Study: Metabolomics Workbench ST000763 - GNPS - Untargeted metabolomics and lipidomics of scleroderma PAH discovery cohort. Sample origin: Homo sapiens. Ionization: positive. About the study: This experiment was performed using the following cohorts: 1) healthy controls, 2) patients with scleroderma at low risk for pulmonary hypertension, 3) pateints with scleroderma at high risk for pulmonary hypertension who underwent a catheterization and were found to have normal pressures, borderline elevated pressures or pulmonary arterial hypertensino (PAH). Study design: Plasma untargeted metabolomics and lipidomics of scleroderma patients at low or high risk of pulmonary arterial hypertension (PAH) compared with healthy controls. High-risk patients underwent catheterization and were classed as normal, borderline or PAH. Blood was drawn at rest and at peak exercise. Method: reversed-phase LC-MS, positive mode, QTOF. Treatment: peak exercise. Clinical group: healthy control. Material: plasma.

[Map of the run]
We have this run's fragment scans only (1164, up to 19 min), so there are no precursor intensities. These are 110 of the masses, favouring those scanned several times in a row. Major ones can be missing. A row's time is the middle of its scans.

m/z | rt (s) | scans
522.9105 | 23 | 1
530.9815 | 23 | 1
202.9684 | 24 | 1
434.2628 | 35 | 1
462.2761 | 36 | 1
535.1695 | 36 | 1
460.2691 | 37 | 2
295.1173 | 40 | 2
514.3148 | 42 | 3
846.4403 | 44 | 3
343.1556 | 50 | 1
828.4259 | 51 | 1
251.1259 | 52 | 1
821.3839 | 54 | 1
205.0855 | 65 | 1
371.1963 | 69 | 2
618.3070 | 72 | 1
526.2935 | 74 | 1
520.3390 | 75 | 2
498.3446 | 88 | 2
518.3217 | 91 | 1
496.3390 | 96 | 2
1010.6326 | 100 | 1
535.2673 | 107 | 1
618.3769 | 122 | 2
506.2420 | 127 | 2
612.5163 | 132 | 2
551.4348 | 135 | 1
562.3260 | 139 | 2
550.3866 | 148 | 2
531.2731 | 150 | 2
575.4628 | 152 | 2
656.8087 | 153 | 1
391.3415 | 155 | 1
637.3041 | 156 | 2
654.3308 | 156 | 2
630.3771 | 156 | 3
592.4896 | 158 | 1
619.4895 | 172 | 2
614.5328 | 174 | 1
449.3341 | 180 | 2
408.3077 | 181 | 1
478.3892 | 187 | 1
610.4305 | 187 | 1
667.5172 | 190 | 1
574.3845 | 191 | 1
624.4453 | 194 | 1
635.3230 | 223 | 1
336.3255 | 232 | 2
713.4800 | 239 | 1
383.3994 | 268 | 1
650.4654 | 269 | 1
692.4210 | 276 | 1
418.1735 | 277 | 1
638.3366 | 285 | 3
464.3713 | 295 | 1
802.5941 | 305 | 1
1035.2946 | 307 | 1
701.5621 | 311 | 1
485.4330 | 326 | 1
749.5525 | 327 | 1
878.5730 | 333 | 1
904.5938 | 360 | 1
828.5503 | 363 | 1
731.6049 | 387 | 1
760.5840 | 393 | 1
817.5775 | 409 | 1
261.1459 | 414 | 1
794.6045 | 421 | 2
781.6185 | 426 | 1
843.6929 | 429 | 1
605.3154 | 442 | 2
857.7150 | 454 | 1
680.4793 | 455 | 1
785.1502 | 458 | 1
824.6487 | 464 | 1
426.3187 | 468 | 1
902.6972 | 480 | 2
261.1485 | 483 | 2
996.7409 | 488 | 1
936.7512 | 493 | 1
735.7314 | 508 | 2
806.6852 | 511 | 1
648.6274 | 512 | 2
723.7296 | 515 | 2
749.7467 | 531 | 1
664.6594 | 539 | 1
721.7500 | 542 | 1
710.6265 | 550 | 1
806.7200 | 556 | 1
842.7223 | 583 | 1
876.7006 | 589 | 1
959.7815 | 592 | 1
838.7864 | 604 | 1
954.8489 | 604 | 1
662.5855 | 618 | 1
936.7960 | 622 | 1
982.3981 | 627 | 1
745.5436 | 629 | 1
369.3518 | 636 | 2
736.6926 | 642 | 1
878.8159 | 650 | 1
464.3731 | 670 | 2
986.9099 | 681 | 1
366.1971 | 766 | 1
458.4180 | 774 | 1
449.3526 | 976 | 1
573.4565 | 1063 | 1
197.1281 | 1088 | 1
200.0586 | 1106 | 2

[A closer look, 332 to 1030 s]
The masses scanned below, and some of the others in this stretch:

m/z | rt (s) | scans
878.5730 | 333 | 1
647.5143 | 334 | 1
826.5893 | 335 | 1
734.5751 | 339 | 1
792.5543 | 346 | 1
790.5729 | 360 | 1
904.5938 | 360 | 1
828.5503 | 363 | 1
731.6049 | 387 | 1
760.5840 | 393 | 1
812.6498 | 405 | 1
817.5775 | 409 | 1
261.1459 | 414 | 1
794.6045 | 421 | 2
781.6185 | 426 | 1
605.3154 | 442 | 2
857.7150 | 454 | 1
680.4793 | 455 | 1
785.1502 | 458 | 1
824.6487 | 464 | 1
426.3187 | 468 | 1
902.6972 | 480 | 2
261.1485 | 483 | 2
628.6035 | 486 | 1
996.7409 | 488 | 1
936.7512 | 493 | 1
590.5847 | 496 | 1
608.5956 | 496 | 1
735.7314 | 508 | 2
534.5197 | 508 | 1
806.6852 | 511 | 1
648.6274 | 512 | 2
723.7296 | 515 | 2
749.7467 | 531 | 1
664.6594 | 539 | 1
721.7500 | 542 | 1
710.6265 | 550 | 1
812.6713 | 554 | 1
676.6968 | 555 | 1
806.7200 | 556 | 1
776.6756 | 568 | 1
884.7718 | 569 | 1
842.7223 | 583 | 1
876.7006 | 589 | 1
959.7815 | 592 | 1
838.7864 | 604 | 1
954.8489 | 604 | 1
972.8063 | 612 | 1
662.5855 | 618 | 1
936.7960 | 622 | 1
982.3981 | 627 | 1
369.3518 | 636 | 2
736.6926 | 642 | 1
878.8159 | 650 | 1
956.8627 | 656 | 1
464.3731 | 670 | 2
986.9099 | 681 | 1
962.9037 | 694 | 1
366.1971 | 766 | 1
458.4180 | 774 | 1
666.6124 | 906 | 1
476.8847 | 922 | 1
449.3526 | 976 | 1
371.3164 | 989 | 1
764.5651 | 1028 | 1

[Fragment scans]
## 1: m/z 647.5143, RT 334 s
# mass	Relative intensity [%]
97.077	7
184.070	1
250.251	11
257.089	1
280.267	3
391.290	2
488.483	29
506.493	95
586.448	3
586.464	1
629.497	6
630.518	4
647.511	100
A weak lead: PE-Cer 33:1;O2, C35H71N2O6P, [M+H]+.
Annotated peaks: m/z 97.077 C5H9N2+ | m/z 488.483 C33H62NO+ | m/z 506.493 C33H64NO2+ | m/z 647.511 C35H72N2O6P+ (precursor)

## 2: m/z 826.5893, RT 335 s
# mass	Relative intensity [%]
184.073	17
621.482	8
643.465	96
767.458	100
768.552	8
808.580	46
Best ion formula, uncertain: C47H83N2NaO6P+. What was isolated is the M+1 isotope of that ion.

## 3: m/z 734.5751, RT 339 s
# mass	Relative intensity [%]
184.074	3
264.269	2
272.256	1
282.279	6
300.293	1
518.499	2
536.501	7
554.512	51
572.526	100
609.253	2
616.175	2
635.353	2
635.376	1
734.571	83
C40H79NO10, [M+H]+: HexCer 34:0;O4 or an isomer (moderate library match). Class: hexosylceramide.
Annotated peaks: m/z 264.269 C18H34N+ | m/z 282.279 C18H36NO+ | m/z 554.512 C34H68NO4+ | m/z 572.526 C34H70NO5+ | m/z 734.571 C40H80NO10+ (precursor)

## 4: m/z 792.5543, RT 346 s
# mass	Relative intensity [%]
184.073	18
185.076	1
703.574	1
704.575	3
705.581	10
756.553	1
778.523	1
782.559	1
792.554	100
Composition C45H79NO8P+; not identified further.
Annotated peaks: m/z 184.073 C5H15NO4P+ | m/z 704.575 C43H79NO4P+ loss of C2O4 | m/z 792.554 C45H79NO8P+ (precursor)

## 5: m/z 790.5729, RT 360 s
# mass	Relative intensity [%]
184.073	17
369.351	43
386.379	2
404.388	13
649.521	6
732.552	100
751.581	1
Best ion formula, uncertain: C46H81NO7P+. This scan alone may not settle the call.

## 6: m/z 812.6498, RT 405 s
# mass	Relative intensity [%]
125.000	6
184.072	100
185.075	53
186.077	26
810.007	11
Best ion formula, uncertain: C47H91NO7P+. This ion alone may not settle the call.
Annotated peaks: m/z 125.000 C2H6O4P+

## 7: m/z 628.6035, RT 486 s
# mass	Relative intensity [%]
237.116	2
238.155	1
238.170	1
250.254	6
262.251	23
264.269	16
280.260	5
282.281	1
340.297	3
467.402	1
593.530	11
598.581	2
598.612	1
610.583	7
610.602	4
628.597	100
Level 3: Cer 42:3;O2 | C42H79NO3 | [M+H-H2O]+.
Annotated peaks: m/z 250.254 C17H32N+ | m/z 264.269 C18H34N+ | m/z 628.597 C42H78NO2+ (precursor)

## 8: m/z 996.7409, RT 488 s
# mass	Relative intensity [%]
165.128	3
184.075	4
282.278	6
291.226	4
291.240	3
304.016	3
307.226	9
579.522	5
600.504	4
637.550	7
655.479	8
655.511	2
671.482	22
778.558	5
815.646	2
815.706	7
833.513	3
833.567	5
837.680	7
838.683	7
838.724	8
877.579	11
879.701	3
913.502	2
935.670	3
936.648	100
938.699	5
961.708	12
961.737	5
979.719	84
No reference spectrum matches. No confident formula. Precursor loses NH3 to 979.719, H2O + NH3 to 961.708.

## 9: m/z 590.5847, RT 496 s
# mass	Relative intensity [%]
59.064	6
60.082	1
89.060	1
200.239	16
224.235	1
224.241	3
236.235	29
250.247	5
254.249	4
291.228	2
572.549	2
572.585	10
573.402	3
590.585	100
Best ion formula, uncertain: C39H76NO2+. This scan alone may not settle the call.

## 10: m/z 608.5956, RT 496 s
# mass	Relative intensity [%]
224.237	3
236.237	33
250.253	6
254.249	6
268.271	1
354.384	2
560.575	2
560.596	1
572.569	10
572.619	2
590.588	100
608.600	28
A weak lead: Cer 39:1;O2, C39H77NO3, [M+H]+.
Annotated peaks: m/z 236.237 C16H30N+ | m/z 250.253 C17H32N+ | m/z 254.249 C16H32NO+ | m/z 590.588 C39H76NO2+ loss of H2O | m/z 608.600 C39H78NO3+ (precursor)

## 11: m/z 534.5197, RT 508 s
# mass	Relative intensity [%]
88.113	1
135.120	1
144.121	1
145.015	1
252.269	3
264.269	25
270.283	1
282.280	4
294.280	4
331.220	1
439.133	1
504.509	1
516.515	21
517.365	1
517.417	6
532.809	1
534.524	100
Ion C35H68NO2+, likely [M+H-H2O]+ of C35H69NO3; structure open.
Annotated peaks: m/z 88.113 C5H14N+ | m/z 252.269 C17H34N+ | m/z 264.269 C18H34N+ | m/z 282.280 C18H36NO+ | m/z 294.280 C19H36NO+ | m/z 516.515 C35H66NO+ loss of H2O | m/z 534.524 C35H68NO2+ (precursor)

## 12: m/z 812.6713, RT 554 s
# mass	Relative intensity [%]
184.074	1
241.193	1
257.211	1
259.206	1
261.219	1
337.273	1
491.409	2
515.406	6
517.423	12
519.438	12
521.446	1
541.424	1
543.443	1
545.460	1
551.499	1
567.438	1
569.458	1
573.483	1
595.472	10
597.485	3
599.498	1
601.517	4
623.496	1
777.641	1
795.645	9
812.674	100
Lipid: TG 48:6 (C51H86O6, [M+NH4]+).
Annotated peaks: m/z 257.211 C15H29O3+ | m/z 259.206 C18H27O+ | m/z 337.273 C21H37O3+ | m/z 491.409 C31H55O4+ | m/z 517.423 C33H57O4+ | m/z 519.438 C33H59O4+ | m/z 541.424 C35H57O4+ | m/z 543.443 C35H59O4+ | m/z 545.460 C35H61O4+ | m/z 567.438 C37H59O4+ | m/z 569.458 C37H61O4+ | m/z 595.472 C39H63O4+ | m/z 597.485 C39H65O4+ | m/z 601.517 C39H69O4+ | m/z 777.641 C51H85O5+ loss of H2O + NH3 | m/z 812.674 C51H90NO6+ (precursor)

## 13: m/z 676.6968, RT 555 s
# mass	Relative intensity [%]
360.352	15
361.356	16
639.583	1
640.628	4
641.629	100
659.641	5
Reads as inorganic or metal-containing ion.

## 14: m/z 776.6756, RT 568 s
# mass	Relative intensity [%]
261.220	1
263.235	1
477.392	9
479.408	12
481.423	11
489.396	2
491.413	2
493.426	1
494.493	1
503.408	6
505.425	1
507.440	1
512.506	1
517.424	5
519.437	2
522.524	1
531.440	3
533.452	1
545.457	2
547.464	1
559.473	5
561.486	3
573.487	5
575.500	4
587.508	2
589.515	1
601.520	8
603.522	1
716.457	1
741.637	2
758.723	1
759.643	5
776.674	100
Composition C48H90NO6+; not identified further. Class: Glycerolipids.
Annotated peaks: m/z 477.392 C30H53O4+ | m/z 479.408 C30H55O4+ | m/z 481.423 C30H57O4+ | m/z 489.396 C31H53O4+ | m/z 491.413 C31H55O4+ | m/z 493.426 C31H57O4+ | m/z 494.493 C32H64NO2+ | m/z 503.408 C32H55O4+ | m/z 505.425 C32H57O4+ | m/z 507.440 C32H59O4+ | m/z 512.506 C32H66NO3+ | m/z 517.424 C33H57O4+ | m/z 522.524 C34H68NO2+ | m/z 531.440 C34H59O4+ | m/z 545.457 C35H61O4+ | m/z 559.473 C36H63O4+ | m/z 561.486 C36H65O4+ | m/z 573.487 C37H65O4+ | m/z 601.520 C39H69O4+ | m/z 741.637 C48H85O5+ loss of H2O + NH3 | m/z 776.674 C48H90NO6+ (precursor)

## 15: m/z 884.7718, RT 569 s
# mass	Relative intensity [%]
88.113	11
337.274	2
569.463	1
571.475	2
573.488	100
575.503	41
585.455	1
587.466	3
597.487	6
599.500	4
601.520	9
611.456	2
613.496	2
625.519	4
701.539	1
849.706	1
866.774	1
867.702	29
Composition C56H102NO6+; not identified further.
Annotated peaks: m/z 573.488 C37H65O4+ | m/z 575.503 C37H67O4+ | m/z 597.487 C39H65O4+ | m/z 601.520 C39H69O4+ | m/z 625.519 C41H69O4+

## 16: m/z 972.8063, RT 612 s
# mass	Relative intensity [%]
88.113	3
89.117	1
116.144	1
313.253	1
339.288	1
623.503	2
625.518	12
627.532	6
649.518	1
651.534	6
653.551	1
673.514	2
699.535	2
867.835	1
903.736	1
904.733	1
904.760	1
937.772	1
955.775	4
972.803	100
Best ion formula, uncertain: C63H106NO6+.
Annotated peaks: m/z 313.253 C22H33O+ | m/z 339.288 C21H39O3+ | m/z 623.503 C41H67O4+ | m/z 625.518 C41H69O4+ | m/z 627.532 C41H71O4+ | m/z 649.518 C43H69O4+ | m/z 651.534 C43H71O4+ | m/z 653.551 C43H73O4+ | m/z 699.535 C47H71O4+ | m/z 904.760 C62H98NO3+ | m/z 955.775 C63H103O6+ loss of NH3 | m/z 972.803 C63H106NO6+ (precursor)

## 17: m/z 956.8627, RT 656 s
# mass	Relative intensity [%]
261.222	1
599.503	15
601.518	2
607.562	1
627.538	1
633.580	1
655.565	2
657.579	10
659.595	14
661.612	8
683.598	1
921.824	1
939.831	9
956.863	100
Composition C61H114NO6+; not identified further. Class: Glycerolipids.
Annotated peaks: m/z 261.222 C18H29O+ | m/z 599.503 C39H67O4+ | m/z 601.518 C39H69O4+ | m/z 627.538 C41H71O4+ | m/z 633.580 C41H77O4+ | m/z 655.565 C43H75O4+ | m/z 657.579 C43H77O4+ | m/z 659.595 C43H79O4+ | m/z 661.612 C43H81O4+ | m/z 683.598 C45H79O4+ | m/z 921.824 C61H109O5+ loss of H2O + NH3 | m/z 956.863 C61H114NO6+ (precursor)

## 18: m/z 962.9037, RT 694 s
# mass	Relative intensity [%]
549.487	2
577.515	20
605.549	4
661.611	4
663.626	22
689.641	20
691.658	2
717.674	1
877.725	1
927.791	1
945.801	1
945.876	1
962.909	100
Best ion formula, uncertain: C61H120NO6+.

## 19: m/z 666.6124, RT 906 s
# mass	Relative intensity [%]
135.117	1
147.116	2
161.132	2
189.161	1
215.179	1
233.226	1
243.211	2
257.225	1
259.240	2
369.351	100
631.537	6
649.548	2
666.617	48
Ion C45H80NO2+, likely [M+NH4]+ of C45H76O2; structure open. Class: Steroids and steroid derivatives.
Annotated peaks: m/z 369.351 C27H45+ | m/z 666.617 C45H80NO2+ (precursor)

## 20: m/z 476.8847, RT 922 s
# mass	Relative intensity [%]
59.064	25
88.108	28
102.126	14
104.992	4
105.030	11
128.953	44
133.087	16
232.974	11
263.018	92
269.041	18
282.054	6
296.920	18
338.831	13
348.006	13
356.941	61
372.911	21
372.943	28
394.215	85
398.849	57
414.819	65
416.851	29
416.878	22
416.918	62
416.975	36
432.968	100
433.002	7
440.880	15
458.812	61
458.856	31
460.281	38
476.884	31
Reads as inorganic or metal-containing ion.

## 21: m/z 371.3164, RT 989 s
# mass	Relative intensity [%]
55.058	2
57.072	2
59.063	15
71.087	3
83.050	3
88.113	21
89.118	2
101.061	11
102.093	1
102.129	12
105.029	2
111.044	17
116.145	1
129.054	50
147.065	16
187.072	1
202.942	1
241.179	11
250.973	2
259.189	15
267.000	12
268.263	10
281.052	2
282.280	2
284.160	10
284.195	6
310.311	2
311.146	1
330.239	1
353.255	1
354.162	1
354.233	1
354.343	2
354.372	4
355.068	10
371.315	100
Composition C22H43O4+; not identified further.
Annotated peaks: m/z 101.061 C5H9O2+ | m/z 111.044 C6H7O2+ | m/z 129.054 C6H9O3+ | m/z 147.065 C6H11O4+ | m/z 241.179 C14H25O3+ | m/z 259.189 C14H27O4+ | m/z 371.315 C22H43O4+ (precursor)

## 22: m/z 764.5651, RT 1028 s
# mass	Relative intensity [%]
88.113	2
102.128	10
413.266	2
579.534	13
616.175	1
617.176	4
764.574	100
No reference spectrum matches. No confident formula. By mass alone: 102.128 C6H16N+, 88.113 C5H14N+.

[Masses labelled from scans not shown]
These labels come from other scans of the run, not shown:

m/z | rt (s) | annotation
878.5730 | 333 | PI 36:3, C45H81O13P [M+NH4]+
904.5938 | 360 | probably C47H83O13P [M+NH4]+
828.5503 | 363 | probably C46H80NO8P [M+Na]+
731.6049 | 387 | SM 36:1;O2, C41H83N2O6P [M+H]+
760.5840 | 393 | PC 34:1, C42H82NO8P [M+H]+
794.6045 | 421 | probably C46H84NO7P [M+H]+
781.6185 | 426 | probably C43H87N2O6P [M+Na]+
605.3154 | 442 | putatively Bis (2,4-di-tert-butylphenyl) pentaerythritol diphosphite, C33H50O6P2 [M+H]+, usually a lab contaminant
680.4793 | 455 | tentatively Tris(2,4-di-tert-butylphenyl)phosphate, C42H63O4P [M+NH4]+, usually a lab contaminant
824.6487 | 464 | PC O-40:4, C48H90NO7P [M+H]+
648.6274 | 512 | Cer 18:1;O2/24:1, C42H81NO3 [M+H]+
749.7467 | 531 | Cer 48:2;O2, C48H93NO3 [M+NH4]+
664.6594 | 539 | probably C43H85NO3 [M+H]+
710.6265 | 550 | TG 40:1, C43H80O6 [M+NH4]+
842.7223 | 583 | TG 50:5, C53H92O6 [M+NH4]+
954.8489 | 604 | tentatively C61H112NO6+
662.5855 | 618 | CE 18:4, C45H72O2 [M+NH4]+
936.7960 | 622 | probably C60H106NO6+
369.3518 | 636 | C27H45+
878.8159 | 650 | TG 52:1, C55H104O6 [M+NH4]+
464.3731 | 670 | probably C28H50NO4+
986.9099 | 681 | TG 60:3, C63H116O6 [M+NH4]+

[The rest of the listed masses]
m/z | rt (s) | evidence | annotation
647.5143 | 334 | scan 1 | tentatively PE-Cer 33:1;O2, C35H71N2O6P [M+H]+
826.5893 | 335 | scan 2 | perhaps an isotope peak of C47H83N2NaO6P+
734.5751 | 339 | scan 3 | tentatively HexCer 34:0;O4 or an isomer, C40H79NO10 [M+H]+
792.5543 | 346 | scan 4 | C45H79NO8P+
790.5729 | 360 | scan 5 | tentatively C46H81NO7P+
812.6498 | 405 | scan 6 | tentatively C47H91NO7P+
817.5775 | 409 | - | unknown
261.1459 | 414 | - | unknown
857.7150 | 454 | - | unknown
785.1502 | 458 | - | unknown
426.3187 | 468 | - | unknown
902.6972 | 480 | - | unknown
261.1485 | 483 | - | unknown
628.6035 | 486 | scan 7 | Cer 42:3;O2, C42H79NO3 [M+H-H2O]+
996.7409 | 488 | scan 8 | unknown
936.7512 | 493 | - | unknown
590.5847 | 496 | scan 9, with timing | probably [M+H-H2O]+ of the molecule that gives 608.5956 (tentatively Cer 39:1;O2)
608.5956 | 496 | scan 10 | tentatively Cer 39:1;O2, C39H77NO3 [M+H]+
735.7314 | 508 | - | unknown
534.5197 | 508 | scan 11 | probably C35H69NO3 [M+H-H2O]+
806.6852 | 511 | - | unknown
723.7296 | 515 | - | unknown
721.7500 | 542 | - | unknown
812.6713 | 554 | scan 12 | TG 48:6, C51H86O6 [M+NH4]+
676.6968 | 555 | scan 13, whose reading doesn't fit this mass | unknown
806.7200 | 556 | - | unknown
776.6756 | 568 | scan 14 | C48H90NO6+
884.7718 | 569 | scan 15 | C56H102NO6+
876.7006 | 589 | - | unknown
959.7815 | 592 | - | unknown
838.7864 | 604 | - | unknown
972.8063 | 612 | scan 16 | tentatively C63H106NO6+
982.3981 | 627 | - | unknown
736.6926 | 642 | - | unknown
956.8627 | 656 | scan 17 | C61H114NO6+
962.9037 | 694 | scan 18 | tentatively C61H120NO6+
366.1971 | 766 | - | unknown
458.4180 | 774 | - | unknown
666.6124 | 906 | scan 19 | probably C45H76O2 [M+NH4]+
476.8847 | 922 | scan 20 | probably an inorganic or metal-containing ion
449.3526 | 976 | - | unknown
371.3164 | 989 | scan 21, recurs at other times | C22H43O4+ (perhaps background, or a peak's tail)
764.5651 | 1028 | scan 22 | unknown

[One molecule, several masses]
- At 496 s, 2 masses probably come from one molecule, tentatively Cer 39:1;O2 (C39H77NO3): 608.5956 [M+H]+ and 590.5847 [M+H-H2O]+.